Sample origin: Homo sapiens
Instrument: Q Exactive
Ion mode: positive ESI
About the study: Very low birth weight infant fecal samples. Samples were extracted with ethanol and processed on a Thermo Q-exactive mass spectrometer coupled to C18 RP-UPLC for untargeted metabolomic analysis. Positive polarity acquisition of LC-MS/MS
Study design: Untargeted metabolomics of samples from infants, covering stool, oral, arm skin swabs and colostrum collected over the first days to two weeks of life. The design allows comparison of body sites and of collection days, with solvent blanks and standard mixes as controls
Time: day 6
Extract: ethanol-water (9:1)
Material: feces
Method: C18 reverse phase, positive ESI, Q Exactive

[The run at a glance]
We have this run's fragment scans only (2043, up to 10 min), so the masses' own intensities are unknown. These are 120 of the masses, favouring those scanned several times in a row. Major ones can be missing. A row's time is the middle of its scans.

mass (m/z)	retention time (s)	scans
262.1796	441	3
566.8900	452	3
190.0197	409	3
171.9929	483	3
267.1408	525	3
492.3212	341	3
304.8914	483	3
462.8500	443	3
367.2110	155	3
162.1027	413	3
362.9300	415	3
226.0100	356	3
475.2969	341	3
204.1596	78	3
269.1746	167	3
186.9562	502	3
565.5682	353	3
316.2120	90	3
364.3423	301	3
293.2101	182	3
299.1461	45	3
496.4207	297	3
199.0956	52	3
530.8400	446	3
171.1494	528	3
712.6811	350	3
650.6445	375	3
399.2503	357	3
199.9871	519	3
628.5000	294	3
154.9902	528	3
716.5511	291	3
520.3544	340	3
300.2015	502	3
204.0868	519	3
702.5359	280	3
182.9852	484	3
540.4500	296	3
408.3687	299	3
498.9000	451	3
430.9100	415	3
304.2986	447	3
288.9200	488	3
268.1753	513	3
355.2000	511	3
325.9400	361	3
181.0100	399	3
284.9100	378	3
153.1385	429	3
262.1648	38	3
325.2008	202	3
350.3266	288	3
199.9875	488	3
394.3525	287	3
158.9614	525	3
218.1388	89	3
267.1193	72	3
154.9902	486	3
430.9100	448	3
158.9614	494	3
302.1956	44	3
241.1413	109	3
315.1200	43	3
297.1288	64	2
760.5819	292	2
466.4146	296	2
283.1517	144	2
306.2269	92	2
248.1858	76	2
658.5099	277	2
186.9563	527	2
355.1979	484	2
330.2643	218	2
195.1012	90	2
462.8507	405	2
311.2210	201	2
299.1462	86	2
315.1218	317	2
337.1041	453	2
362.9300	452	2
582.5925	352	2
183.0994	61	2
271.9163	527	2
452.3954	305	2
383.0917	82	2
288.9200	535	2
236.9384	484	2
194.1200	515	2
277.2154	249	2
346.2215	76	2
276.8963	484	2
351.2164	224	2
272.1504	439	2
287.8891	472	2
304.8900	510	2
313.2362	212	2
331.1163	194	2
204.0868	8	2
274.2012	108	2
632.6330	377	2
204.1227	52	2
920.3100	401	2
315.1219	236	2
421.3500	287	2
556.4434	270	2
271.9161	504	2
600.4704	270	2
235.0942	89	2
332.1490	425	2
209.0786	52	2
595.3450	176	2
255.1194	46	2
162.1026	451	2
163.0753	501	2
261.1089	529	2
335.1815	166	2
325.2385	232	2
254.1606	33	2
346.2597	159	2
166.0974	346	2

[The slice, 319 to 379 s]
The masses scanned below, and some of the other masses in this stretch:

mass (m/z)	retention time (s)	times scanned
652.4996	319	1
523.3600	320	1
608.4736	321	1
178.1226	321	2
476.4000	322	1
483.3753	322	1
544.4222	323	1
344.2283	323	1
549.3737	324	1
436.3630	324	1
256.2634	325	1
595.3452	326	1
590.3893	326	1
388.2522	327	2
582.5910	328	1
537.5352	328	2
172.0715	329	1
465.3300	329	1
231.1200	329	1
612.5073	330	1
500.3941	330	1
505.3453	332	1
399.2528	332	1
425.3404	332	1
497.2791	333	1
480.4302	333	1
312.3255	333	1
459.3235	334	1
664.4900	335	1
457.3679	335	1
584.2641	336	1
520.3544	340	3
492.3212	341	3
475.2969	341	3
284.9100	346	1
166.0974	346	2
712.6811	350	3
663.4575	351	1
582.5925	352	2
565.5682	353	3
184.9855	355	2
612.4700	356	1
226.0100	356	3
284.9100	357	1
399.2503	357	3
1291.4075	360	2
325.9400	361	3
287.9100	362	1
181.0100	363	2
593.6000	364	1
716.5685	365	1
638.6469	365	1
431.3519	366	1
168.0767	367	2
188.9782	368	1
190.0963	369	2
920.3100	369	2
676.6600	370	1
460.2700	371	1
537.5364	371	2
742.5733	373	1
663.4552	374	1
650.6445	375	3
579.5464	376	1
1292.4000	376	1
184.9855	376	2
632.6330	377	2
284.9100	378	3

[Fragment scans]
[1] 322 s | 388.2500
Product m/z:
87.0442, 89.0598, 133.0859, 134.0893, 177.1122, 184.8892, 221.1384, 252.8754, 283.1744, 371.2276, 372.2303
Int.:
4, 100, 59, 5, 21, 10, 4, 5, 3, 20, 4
Likely Octaethylene glycol, OCCOCCOCCOCCOCCOCCOCCOCCO (C16H34O9, [M+NH4]+). Class: Organooxygen compounds.
Peaks: m/z 87.0442 C4H7O2+; m/z 89.0598 C4H9O2+ (*CCOCCO); m/z 133.0859 C6H13O3+ (*CCOCCOCCO); m/z 177.1122 C8H17O4+ (*CCOCCOCCOCCO); m/z 371.2276 C16H35O9+ (loss of NH3)
Ranked candidates for C16H34O9 [M+NH4]+: 0.89 Octaethylene glycol, OCCOCCOCCOCCOCCOCCOCCOCCO; 0.11 none of these

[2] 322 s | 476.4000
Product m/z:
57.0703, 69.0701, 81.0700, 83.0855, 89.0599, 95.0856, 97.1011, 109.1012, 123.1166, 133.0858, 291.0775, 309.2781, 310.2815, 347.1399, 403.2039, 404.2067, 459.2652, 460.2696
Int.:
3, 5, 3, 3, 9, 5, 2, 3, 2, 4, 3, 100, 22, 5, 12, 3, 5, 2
By mass alone: 95.0856 C7H11+, 89.0599 C4H9O2+. No confident formula. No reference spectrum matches.

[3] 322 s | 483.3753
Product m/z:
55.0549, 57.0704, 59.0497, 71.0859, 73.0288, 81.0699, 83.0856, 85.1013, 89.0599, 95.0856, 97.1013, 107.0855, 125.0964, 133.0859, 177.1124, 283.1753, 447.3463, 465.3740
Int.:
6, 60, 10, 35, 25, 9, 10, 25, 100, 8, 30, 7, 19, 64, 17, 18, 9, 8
By mass alone: 107.0855 C8H11+, 97.1013 C7H13+, 95.0856 C7H11+, 89.0599 C4H9O2+, 85.1013 C6H13+, 83.0856 C6H11+, 81.0699 C6H9+, 73.0288 C3H5O2+, 71.0859 C5H11+, 59.0497 C3H7O+, 57.0704 C4H9+, 55.0549 C4H7+. No confident formula. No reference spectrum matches.

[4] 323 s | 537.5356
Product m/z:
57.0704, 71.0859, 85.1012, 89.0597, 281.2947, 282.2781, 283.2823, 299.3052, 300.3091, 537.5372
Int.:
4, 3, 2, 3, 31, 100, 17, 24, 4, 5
Tentatively N-[2-(hexadecanoylamino)ethyl]hexadecanamide, CCCCCCCCCCCCCCCC(=O)NCCNC(=O)CCCCCCCCCCCCCCC or a related isomer (C34H68N2O2, [M+H]+). Class: Fatty Acyls.
Peaks: m/z 57.0704 C4H9+; m/z 281.2947 C18H37N2+; m/z 282.2781 C18H36NO+; m/z 299.3052 C18H39N2O+; m/z 537.5372 C34H69N2O2+ precursor

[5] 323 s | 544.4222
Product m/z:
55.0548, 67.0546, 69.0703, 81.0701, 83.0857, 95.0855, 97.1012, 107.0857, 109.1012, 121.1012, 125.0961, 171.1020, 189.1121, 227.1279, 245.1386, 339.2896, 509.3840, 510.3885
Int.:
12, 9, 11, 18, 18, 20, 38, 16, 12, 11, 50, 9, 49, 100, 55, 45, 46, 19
Tentative composition C30H58NO7+.
Peaks: m/z 55.0548 C4H7+; m/z 67.0546 C5H7+; m/z 69.0703 C5H9+; m/z 81.0701 C6H9+; m/z 83.0857 C6H11+; m/z 95.0855 C7H11+; m/z 97.1012 C7H13+; m/z 107.0857 C8H11+; m/z 109.1012 C8H13+; m/z 121.1012 C9H13+; m/z 125.0961 C8H13O+; m/z 171.1020 C9H15O3+; m/z 189.1121 C9H17O4+; m/z 227.1279 C12H19O4+; m/z 245.1386 C12H21O5+; m/z 339.2896 C21H39O3+; m/z 509.3840 C30H53O6+ (loss of H2O + NH3)

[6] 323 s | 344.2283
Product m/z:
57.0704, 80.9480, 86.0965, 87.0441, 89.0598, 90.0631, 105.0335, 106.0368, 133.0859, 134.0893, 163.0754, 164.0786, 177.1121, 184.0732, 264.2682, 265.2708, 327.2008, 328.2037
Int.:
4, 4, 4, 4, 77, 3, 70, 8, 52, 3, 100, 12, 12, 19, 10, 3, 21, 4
Likely heptaethylene glycol, OCCOCCOCCOCCOCCOCCOCCO (C14H30O8, [M+NH4]+). Class: Organooxygen compounds.
Peaks: m/z 89.0598 C4H9O2+ (*CCOCCO); m/z 105.0335 C7H5O+; m/z 133.0859 C6H13O3+ (*CCOCCOCCO); m/z 163.0754 C10H11O2+; m/z 177.1121 C8H17O4+ (*CCOCCOCCOCCO); m/z 327.2008 C14H31O8+ (loss of NH3)
Ranked candidates for C14H30O8 [M+NH4]+: 0.88 heptaethylene glycol, OCCOCCOCCOCCOCCOCCOCCO; 0.12 none of these

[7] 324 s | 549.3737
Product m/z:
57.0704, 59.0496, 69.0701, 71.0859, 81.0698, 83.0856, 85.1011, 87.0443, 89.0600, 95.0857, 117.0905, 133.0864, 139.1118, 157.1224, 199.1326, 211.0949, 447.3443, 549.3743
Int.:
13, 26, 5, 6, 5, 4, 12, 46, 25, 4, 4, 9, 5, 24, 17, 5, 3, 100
Tentative composition C30H54NaO7+.
Peaks: m/z 57.0704 C4H9+; m/z 59.0496 C3H7O+; m/z 69.0701 C5H9+; m/z 71.0859 C5H11+; m/z 81.0698 C6H9+; m/z 83.0856 C6H11+; m/z 85.1011 C6H13+; m/z 87.0443 C4H7O2+; m/z 95.0857 C7H11+; m/z 117.0905 C6H13O2+; m/z 139.1118 C9H15O+; m/z 157.1224 C9H17O2+; m/z 199.1326 C11H19O3+; m/z 211.0949 C9H16NaO4+; m/z 549.3743 C30H54NaO7+ precursor

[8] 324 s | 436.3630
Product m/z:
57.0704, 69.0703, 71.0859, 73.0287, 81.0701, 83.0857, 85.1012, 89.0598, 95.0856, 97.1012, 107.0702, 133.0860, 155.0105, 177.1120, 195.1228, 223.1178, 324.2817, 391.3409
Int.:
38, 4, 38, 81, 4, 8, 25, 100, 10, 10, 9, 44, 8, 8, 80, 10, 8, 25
C23H50NO6+; most likely C23H46O6 as [M+NH4]+. No structure assigned. Class: Carboxylic acids and derivatives.
Peaks: m/z 57.0704 C4H9+; m/z 69.0703 C5H9+; m/z 71.0859 C5H11+; m/z 73.0287 C3H5O2+; m/z 81.0701 C6H9+; m/z 83.0857 C6H11+; m/z 85.1012 C6H13+; m/z 95.0856 C7H11+; m/z 97.1012 C7H13+; m/z 107.0702 C4H11O3+; m/z 195.1228 C8H19O5+; m/z 223.1178 C9H19O6+; m/z 391.3409 C22H47O5+ (loss of CH3NO)
Ranked candidates for C23H46O6 [M+NH4]+: 0.21 CCCCCCCCCCCCCCOCCOCCOCCOCCOC=O (in silico); 0.79 none of these

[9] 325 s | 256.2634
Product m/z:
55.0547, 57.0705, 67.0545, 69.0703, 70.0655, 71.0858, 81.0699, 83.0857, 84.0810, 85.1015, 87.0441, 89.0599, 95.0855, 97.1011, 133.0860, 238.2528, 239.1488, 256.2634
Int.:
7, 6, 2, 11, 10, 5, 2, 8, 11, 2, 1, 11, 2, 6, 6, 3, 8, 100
C16H34NO+; most likely C16H33NO as [M+H]+. No structure assigned.
Peaks: m/z 55.0547 C4H7+; m/z 57.0705 C4H9+ (loss of C12H25NO); m/z 67.0545 C5H7+; m/z 69.0703 C5H9+ (loss of C11H25NO); m/z 70.0655 C4H8N+ (loss of C12H26O); m/z 71.0858 C5H11+ (loss of C11H23NO); m/z 81.0699 C6H9+; m/z 83.0857 C6H11+ (loss of C10H23NO); m/z 84.0810 C5H10N+ (loss of C11H24O); m/z 85.1015 C6H13+ (loss of C10H21NO); m/z 95.0855 C7H11+; m/z 97.1011 C7H13+ (loss of C9H21NO); m/z 238.2528 C16H32N+ (loss of H2O); m/z 256.2634 C16H34NO+ precursor

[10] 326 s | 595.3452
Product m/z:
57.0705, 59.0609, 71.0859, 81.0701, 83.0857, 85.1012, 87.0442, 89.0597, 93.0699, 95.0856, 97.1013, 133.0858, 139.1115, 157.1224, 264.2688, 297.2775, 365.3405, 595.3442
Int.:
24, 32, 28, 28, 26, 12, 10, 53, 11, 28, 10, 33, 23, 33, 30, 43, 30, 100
By mass alone: 97.1013 C7H13+, 95.0856 C7H11+, 93.0699 C7H9+, 89.0597 C4H9O2+, 87.0442 C4H7O2+, 85.1012 C6H13+, 83.0857 C6H11+, 81.0701 C6H9+, 71.0859 C5H11+, 59.0609 C2H7N2+, 57.0705 C4H9+. No confident formula. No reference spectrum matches.

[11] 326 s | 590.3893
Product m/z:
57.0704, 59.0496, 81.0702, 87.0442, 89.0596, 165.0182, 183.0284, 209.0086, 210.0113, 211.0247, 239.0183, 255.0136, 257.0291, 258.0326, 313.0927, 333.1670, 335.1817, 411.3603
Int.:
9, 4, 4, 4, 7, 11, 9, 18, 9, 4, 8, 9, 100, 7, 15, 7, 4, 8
By mass alone: 89.0596 C4H9O2+, 57.0704 C4H9+. No confident formula. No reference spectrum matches.

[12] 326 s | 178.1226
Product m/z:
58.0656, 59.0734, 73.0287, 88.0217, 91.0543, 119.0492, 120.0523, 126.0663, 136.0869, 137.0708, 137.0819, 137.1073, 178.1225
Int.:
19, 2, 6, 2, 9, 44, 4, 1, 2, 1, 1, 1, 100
Composition C11H16NO+; not identified further. This scan alone may not settle the call.
Peaks: m/z 58.0656 C3H8N+ (loss of C8H8O); m/z 91.0543 C7H7+ (loss of C4H9NO); m/z 119.0492 C8H7O+ (loss of C3H9N); m/z 178.1225 C11H16NO+ precursor
Ranked candidates for C11H16NO [M]+: 0.07 (2-formylphenyl)methyl-trimethylazanium, C[N+](C)(C)Cc1ccccc1C=O; 0.04 (3-formylphenyl)methyl-trimethylazanium, C[N+](C)(C)Cc1cccc(C=O)c1; 0.89 none of these

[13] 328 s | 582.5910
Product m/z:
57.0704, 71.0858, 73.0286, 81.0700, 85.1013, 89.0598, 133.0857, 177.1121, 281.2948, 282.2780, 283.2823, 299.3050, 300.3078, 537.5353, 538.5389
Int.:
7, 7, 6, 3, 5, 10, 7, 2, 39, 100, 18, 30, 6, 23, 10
Tentative composition C36H76N3O2+.
Peaks: m/z 57.0704 C4H9+; m/z 71.0858 C5H11+; m/z 73.0286 C3H5O2+; m/z 85.1013 C6H13+; m/z 281.2948 C18H37N2+; m/z 282.2780 C18H36NO+; m/z 299.3050 C18H39N2O+; m/z 537.5353 C34H69N2O2+ (loss of C2H7N)
Ranked candidates for C36H72N2O2 [M+NH4]+: 0.16 N-[2-(hexadecanoylamino)ethyl]octadecanamide, CCCCCCCCCCCCCCCCCC(=O)NCCNC(=O)CCCCCCCCCCCCCCC; 0.84 none of these

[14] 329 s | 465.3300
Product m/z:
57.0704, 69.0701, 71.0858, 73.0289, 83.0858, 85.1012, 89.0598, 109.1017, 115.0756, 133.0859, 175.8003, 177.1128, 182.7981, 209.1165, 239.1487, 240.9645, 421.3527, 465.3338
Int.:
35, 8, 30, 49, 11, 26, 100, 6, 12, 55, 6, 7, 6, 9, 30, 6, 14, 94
Tentative composition C29H46NaO3+. This ion alone may not settle the call.
Peaks: m/z 57.0704 C4H9+; m/z 69.0701 C5H9+; m/z 71.0858 C5H11+; m/z 73.0289 C3H5O2+; m/z 83.0858 C6H11+; m/z 85.1012 C6H13+; m/z 109.1017 C8H13+; m/z 115.0756 C6H11O2+; m/z 465.3338 C29H46NaO3+ precursor

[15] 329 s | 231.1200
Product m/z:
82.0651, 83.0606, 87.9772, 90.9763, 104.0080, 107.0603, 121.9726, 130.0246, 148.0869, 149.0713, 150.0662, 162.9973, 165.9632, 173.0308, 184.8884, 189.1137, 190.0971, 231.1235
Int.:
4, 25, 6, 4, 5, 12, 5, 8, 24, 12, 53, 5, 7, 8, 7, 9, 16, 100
By mass alone: 107.0603 C6H7N2+, 83.0606 C4H7N2+, 82.0651 C5H8N+. No confident formula. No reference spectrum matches.

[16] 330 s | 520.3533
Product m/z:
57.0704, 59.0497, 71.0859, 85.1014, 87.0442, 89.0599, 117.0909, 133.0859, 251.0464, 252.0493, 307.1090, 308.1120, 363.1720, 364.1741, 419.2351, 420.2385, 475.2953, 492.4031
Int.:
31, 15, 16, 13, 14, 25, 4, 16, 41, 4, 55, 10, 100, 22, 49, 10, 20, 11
Tentatively bis(2,4-ditert-butylphenyl) ethyl phosphate, CCOP(=O)(Oc1ccc(C(C)(C)C)cc1C(C)(C)C)Oc1ccc(C(C)(C)C)cc1C(C)(C)C (C30H47O4P, [M+NH4]+).
Peaks: m/z 57.0704 C4H9+; m/z 59.0497 C3H7O+; m/z 71.0859 C5H11+; m/z 85.1014 C6H13+; m/z 251.0464 C12H12O4P+; m/z 307.1090 C16H20O4P+; m/z 363.1720 C20H28O4P+ (loss of C10H23N); m/z 419.2351 C24H36O4P+ (loss of C6H15N); m/z 475.2953 C28H44O4P+ (loss of C2H7N)
Ranked candidates for C30H47O4P [M+NH4]+: 0.63 bis(2,4-ditert-butylphenyl) ethyl phosphate, CCOP(=O)(Oc1ccc(C(C)(C)C)cc1C(C)(C)C)Oc1ccc(C(C)(C)C)cc1C(C)(C)C; 0.37 none of these

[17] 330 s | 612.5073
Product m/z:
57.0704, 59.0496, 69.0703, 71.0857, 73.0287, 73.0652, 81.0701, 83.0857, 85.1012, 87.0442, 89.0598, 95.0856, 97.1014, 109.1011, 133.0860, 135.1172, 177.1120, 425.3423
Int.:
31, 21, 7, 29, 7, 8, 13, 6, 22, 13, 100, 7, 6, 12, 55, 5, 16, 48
C32H70NO9+; most likely C32H66O9 as [M+NH4]+. No structure assigned.
Peaks: m/z 57.0704 C4H9+; m/z 59.0496 C3H7O+; m/z 69.0703 C5H9+; m/z 71.0857 C5H11+; m/z 73.0287 C3H5O2+; m/z 73.0652 C4H9O+; m/z 81.0701 C6H9+; m/z 83.0857 C6H11+; m/z 85.1012 C6H13+; m/z 87.0442 C4H7O2+; m/z 95.0856 C7H11+; m/z 97.1014 C7H13+; m/z 109.1011 C8H13+; m/z 135.1172 C10H15+
Ranked candidates for C32H66O9 [M+NH4]+: 0.47 CCCCCCCCCCCCCCCCOCCOCCOCCOCCOCCOCCOCCOCCO; 0.53 none of these

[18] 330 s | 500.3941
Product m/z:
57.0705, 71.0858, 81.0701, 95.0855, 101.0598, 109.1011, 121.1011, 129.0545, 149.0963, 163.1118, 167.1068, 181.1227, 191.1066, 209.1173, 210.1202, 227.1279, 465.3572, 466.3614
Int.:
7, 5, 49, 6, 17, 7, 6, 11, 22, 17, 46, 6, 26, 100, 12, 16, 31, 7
C28H54NO6+; most likely C28H50O6 as [M+NH4]+. No structure assigned. This scan alone may not settle the call.
Peaks: m/z 57.0705 C4H9+; m/z 71.0858 C5H11+; m/z 81.0701 C6H9+; m/z 95.0855 C7H11+; m/z 101.0598 C5H9O2+; m/z 109.1011 C8H13+; m/z 121.1011 C9H13+; m/z 129.0545 C6H9O3+; m/z 149.0963 C10H13O+; m/z 163.1118 C11H15O+; m/z 167.1068 C10H15O2+; m/z 181.1227 C11H17O2+; m/z 191.1066 C12H15O2+; m/z 209.1173 C12H17O3+; m/z 227.1279 C12H19O4+; m/z 465.3572 C28H49O5+ (loss of H2O + NH3)

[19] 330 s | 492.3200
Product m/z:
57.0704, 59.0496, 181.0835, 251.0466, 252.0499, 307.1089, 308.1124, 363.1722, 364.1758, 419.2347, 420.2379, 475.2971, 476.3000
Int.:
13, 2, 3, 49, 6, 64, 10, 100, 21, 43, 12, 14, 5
Tentatively bis(2,4-ditert-butylphenyl) hydrogen phosphate, CC(C)(C)c1ccc(OP(=O)(O)Oc2ccc(C(C)(C)C)cc2C(C)(C)C)c(C(C)(C)C)c1 (C28H43O4P, [M+NH4]+). Class: Organic phosphoric acids and derivatives.
Peaks: m/z 57.0704 C4H9+; m/z 251.0466 C12H12O4P+; m/z 307.1089 C16H20O4P+ (loss of C12H27N); m/z 363.1722 C20H28O4P+ (loss of C8H19N); m/z 419.2347 C24H36O4P+ (loss of C4H11N); m/z 475.2971 C28H44O4P+ (loss of NH3)
Ranked candidates for C28H43O4P [M+NH4]+: 0.64 bis(2,4-ditert-butylphenyl) hydrogen phosphate, CC(C)(C)c1ccc(OP(=O)(O)Oc2ccc(C(C)(C)C)cc2C(C)(C)C)c(C(C)(C)C)c1; 0.04 bis(2,6-ditert-butylphenyl) hydrogen phosphate, CC(C)(C)c1cccc(C(C)(C)C)c1OP(=O)(O)Oc1c(C(C)(C)C)cccc1C(C)(C)C; 0.03 bis(3,5-ditert-butylphenyl) hydrogen phosphate, CC(C)(C)c1cc(OP(=O)(O)Oc2cc(C(C)(C)C)cc(C(C)(C)C)c2)cc(C(C)(C)C)c1; 0.29 none of these

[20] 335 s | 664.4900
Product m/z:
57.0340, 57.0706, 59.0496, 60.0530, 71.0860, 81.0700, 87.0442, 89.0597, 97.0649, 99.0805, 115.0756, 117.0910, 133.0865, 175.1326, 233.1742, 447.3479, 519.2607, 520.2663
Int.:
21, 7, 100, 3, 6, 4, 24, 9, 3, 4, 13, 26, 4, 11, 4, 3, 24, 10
By mass alone: 89.0597 C4H9O2+, 87.0442 C4H7O2+, 71.0860 C5H11+, 59.0496 C3H7O+, 57.0706 C4H9+, 57.0340 C3H5O+. Ranked ion formulas (unconfirmed): C35H71NO8P+, score 0.48. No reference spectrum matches.

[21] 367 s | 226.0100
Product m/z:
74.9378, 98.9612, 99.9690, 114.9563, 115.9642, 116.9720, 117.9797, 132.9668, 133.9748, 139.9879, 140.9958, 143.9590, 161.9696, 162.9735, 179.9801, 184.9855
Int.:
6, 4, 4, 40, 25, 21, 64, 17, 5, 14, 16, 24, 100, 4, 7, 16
Reads as inorganic or metal-containing ion.

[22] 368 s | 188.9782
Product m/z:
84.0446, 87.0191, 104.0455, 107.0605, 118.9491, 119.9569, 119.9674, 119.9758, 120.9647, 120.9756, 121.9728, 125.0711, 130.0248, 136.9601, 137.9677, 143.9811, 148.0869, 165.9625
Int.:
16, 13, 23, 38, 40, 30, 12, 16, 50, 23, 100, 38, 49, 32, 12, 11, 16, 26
Reads as inorganic or metal-containing ion. This scan alone may not settle the call.

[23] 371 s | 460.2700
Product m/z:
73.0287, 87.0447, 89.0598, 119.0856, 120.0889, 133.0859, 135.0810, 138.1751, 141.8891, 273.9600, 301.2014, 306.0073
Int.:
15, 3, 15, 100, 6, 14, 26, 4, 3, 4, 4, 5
By mass alone: 119.0856 C9H11+, 89.0598 C4H9O2+, 73.0287 C3H5O2+. Ranked ion formulas (unconfirmed): C26H38NO6+, score 0.49. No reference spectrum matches.

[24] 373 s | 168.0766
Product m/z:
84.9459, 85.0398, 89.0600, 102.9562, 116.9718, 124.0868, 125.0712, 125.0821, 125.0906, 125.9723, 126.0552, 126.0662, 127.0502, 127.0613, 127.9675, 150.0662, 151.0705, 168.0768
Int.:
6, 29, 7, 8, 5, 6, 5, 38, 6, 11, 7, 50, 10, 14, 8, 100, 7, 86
C7H10N3O2+; most likely C7H9N3O2 as [M+H]+. No structure assigned.
Peaks: m/z 85.0398 C3H5N2O+ (loss of C4H5NO); m/z 124.0868 C6H10N3+ (loss of CO2); m/z 125.0712 C6H9N2O+ (loss of HNCO); m/z 126.0552 C6H8NO2+ (loss of CH2N2); m/z 126.0662 C5H8N3O+ (loss of C2H2O); m/z 127.0502 C5H7N2O2+ (loss of C2H3N); m/z 150.0662 C7H8N3O+ (loss of H2O); m/z 168.0768 C7H10N3O2+ precursor

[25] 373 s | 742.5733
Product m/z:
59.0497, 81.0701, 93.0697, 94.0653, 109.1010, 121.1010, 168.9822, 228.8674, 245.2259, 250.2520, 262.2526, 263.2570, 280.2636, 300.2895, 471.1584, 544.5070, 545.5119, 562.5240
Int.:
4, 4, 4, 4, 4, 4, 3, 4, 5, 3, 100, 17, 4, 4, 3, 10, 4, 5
Ranked ion formulas (unconfirmed): C40H82NNaO7P+, score 0.18. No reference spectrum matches.

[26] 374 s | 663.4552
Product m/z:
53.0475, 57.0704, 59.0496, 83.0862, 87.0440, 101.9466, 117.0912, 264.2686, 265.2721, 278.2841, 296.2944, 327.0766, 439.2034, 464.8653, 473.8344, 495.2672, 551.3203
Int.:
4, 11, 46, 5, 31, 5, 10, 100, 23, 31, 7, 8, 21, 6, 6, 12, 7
By mass alone: 87.0440 C4H7O2+, 83.0862 C6H11+, 59.0496 C3H7O+, 57.0704 C4H9+. No confident formula. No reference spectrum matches.

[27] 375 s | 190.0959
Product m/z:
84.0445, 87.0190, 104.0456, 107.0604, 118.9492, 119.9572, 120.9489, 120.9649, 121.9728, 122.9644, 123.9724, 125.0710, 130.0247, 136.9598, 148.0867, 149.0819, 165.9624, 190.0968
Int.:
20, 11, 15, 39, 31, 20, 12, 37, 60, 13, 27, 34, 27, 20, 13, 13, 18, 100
C10H12N3O+; most likely C10H11N3O as [M+H]+. No structure assigned. Some main peaks are unassigned, so the spectrum may be mixed.

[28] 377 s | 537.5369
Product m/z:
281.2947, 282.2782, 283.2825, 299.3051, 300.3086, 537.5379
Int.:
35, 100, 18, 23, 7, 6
Tentatively N-[2-(hexadecanoylamino)ethyl]hexadecanamide, CCCCCCCCCCCCCCCC(=O)NCCNC(=O)CCCCCCCCCCCCCCC or a related isomer (C34H68N2O2, [M+H]+). Class: Fatty Acyls.
Peaks: m/z 281.2947 C18H37N2+; m/z 282.2782 C18H36NO+; m/z 299.3051 C18H39N2O+; m/z 537.5379 C34H69N2O2+ precursor

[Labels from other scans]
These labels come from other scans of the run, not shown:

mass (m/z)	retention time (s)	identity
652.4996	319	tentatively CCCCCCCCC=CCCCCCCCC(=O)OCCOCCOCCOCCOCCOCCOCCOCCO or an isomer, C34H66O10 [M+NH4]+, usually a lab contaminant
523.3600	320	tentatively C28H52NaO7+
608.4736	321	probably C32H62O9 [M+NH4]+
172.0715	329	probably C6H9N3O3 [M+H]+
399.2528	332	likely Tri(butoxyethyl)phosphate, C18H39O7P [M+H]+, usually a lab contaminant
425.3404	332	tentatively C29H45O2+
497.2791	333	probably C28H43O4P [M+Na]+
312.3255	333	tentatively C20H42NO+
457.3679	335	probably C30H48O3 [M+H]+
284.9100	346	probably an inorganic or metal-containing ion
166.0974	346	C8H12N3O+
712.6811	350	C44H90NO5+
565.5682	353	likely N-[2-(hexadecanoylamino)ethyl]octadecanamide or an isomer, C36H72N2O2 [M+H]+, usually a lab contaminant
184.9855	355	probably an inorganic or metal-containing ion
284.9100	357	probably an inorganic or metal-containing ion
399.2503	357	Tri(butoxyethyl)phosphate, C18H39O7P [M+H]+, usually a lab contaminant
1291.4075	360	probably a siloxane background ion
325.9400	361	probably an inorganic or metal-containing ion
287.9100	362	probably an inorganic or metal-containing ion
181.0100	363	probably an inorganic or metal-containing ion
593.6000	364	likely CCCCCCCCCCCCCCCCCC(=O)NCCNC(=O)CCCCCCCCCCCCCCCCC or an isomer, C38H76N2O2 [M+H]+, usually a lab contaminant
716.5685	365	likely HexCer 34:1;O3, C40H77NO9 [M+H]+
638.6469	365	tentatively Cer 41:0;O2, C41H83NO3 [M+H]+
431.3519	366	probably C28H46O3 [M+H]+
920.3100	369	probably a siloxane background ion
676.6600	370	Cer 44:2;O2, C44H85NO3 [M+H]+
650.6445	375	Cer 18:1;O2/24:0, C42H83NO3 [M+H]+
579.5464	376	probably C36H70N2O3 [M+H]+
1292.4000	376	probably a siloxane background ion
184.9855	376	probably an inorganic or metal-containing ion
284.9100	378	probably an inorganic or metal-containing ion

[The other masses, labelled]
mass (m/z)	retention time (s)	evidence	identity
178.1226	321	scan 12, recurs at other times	probably C11H16NO+ (perhaps background, or a peak's tail)
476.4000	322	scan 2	no label
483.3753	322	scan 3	no label
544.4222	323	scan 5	tentatively C30H58NO7+
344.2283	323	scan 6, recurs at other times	likely heptaethylene glycol, C14H30O8 [M+NH4]+, usually a lab contaminant (perhaps background, or a peak's tail)
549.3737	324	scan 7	tentatively C30H54NaO7+
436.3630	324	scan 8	probably C23H46O6 [M+NH4]+
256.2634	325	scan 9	probably C16H33NO [M+H]+
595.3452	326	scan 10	no label
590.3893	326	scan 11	no label
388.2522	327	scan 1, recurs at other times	likely Octaethylene glycol, C16H34O9 [M+NH4]+, usually a lab contaminant (perhaps background, or a peak's tail)
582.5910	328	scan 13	tentatively C36H76N3O2+
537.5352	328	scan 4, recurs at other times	tentatively N-[2-(hexadecanoylamino)ethyl]hexadecanamide or an isomer, C34H68N2O2 [M+H]+, usually a lab contaminant (perhaps background, or a peak's tail)
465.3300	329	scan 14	tentatively C29H46NaO3+
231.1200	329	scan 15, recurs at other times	no label (perhaps background, or a peak's tail)
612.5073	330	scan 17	probably C32H66O9 [M+NH4]+
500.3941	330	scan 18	probably C28H50O6 [M+NH4]+
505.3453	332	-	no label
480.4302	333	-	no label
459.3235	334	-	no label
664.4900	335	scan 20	no label
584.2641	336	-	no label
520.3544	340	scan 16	tentatively bis(2,4-ditert-butylphenyl) ethyl phosphate, C30H47O4P [M+NH4]+, usually a lab contaminant
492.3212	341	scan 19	tentatively bis(2,4-ditert-butylphenyl) hydrogen phosphate, C28H43O4P [M+NH4]+, usually a lab contaminant
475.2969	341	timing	probably [M+H]+ of the molecule that gives 492.3212 (C28H43O4P), usually a lab contaminant
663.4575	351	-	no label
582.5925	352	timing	probably [M+NH4]+ of the molecule that gives 565.5682 (likely N-[2-(hexadecanoylamino)ethyl]octadecanamide or an isomer), usually a lab contaminant
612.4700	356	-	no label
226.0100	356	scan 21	probably an inorganic or metal-containing ion
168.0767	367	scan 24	probably C7H9N3O2 [M+H]+
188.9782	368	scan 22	probably an inorganic or metal-containing ion
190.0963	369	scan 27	probably C10H11N3O [M+H]+ (the spectrum may be mixed)
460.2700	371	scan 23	no label
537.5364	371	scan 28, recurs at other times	tentatively N-[2-(hexadecanoylamino)ethyl]hexadecanamide or an isomer, C34H68N2O2 [M+H]+, usually a lab contaminant (perhaps background, or a peak's tail)
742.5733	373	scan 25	no label
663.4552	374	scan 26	no label
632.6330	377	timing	probably [M+H-H2O]+ of the molecule that gives 650.6445 (Cer 18:1;O2/24:0)

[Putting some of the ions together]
- At 341 s, 2 masses probably come from one molecule, tentatively bis(2,4-ditert-butylphenyl) hydrogen phosphate (C28H43O4P), usually a lab contaminant: 492.3212 [M+NH4]+ and 475.2969 [M+H]+.
- At 353 s, 2 masses probably come from one molecule, likely N-[2-(hexadecanoylamino)ethyl]octadecanamide or an isomer (C36H72N2O2), usually a lab contaminant: 565.5682 [M+H]+ and 582.5925 [M+NH4]+.
- At 375 s, 2 masses probably come from one molecule, Cer 18:1;O2/24:0 (C42H83NO3): 650.6445 [M+H]+ and 632.6330 [M+H-H2O]+.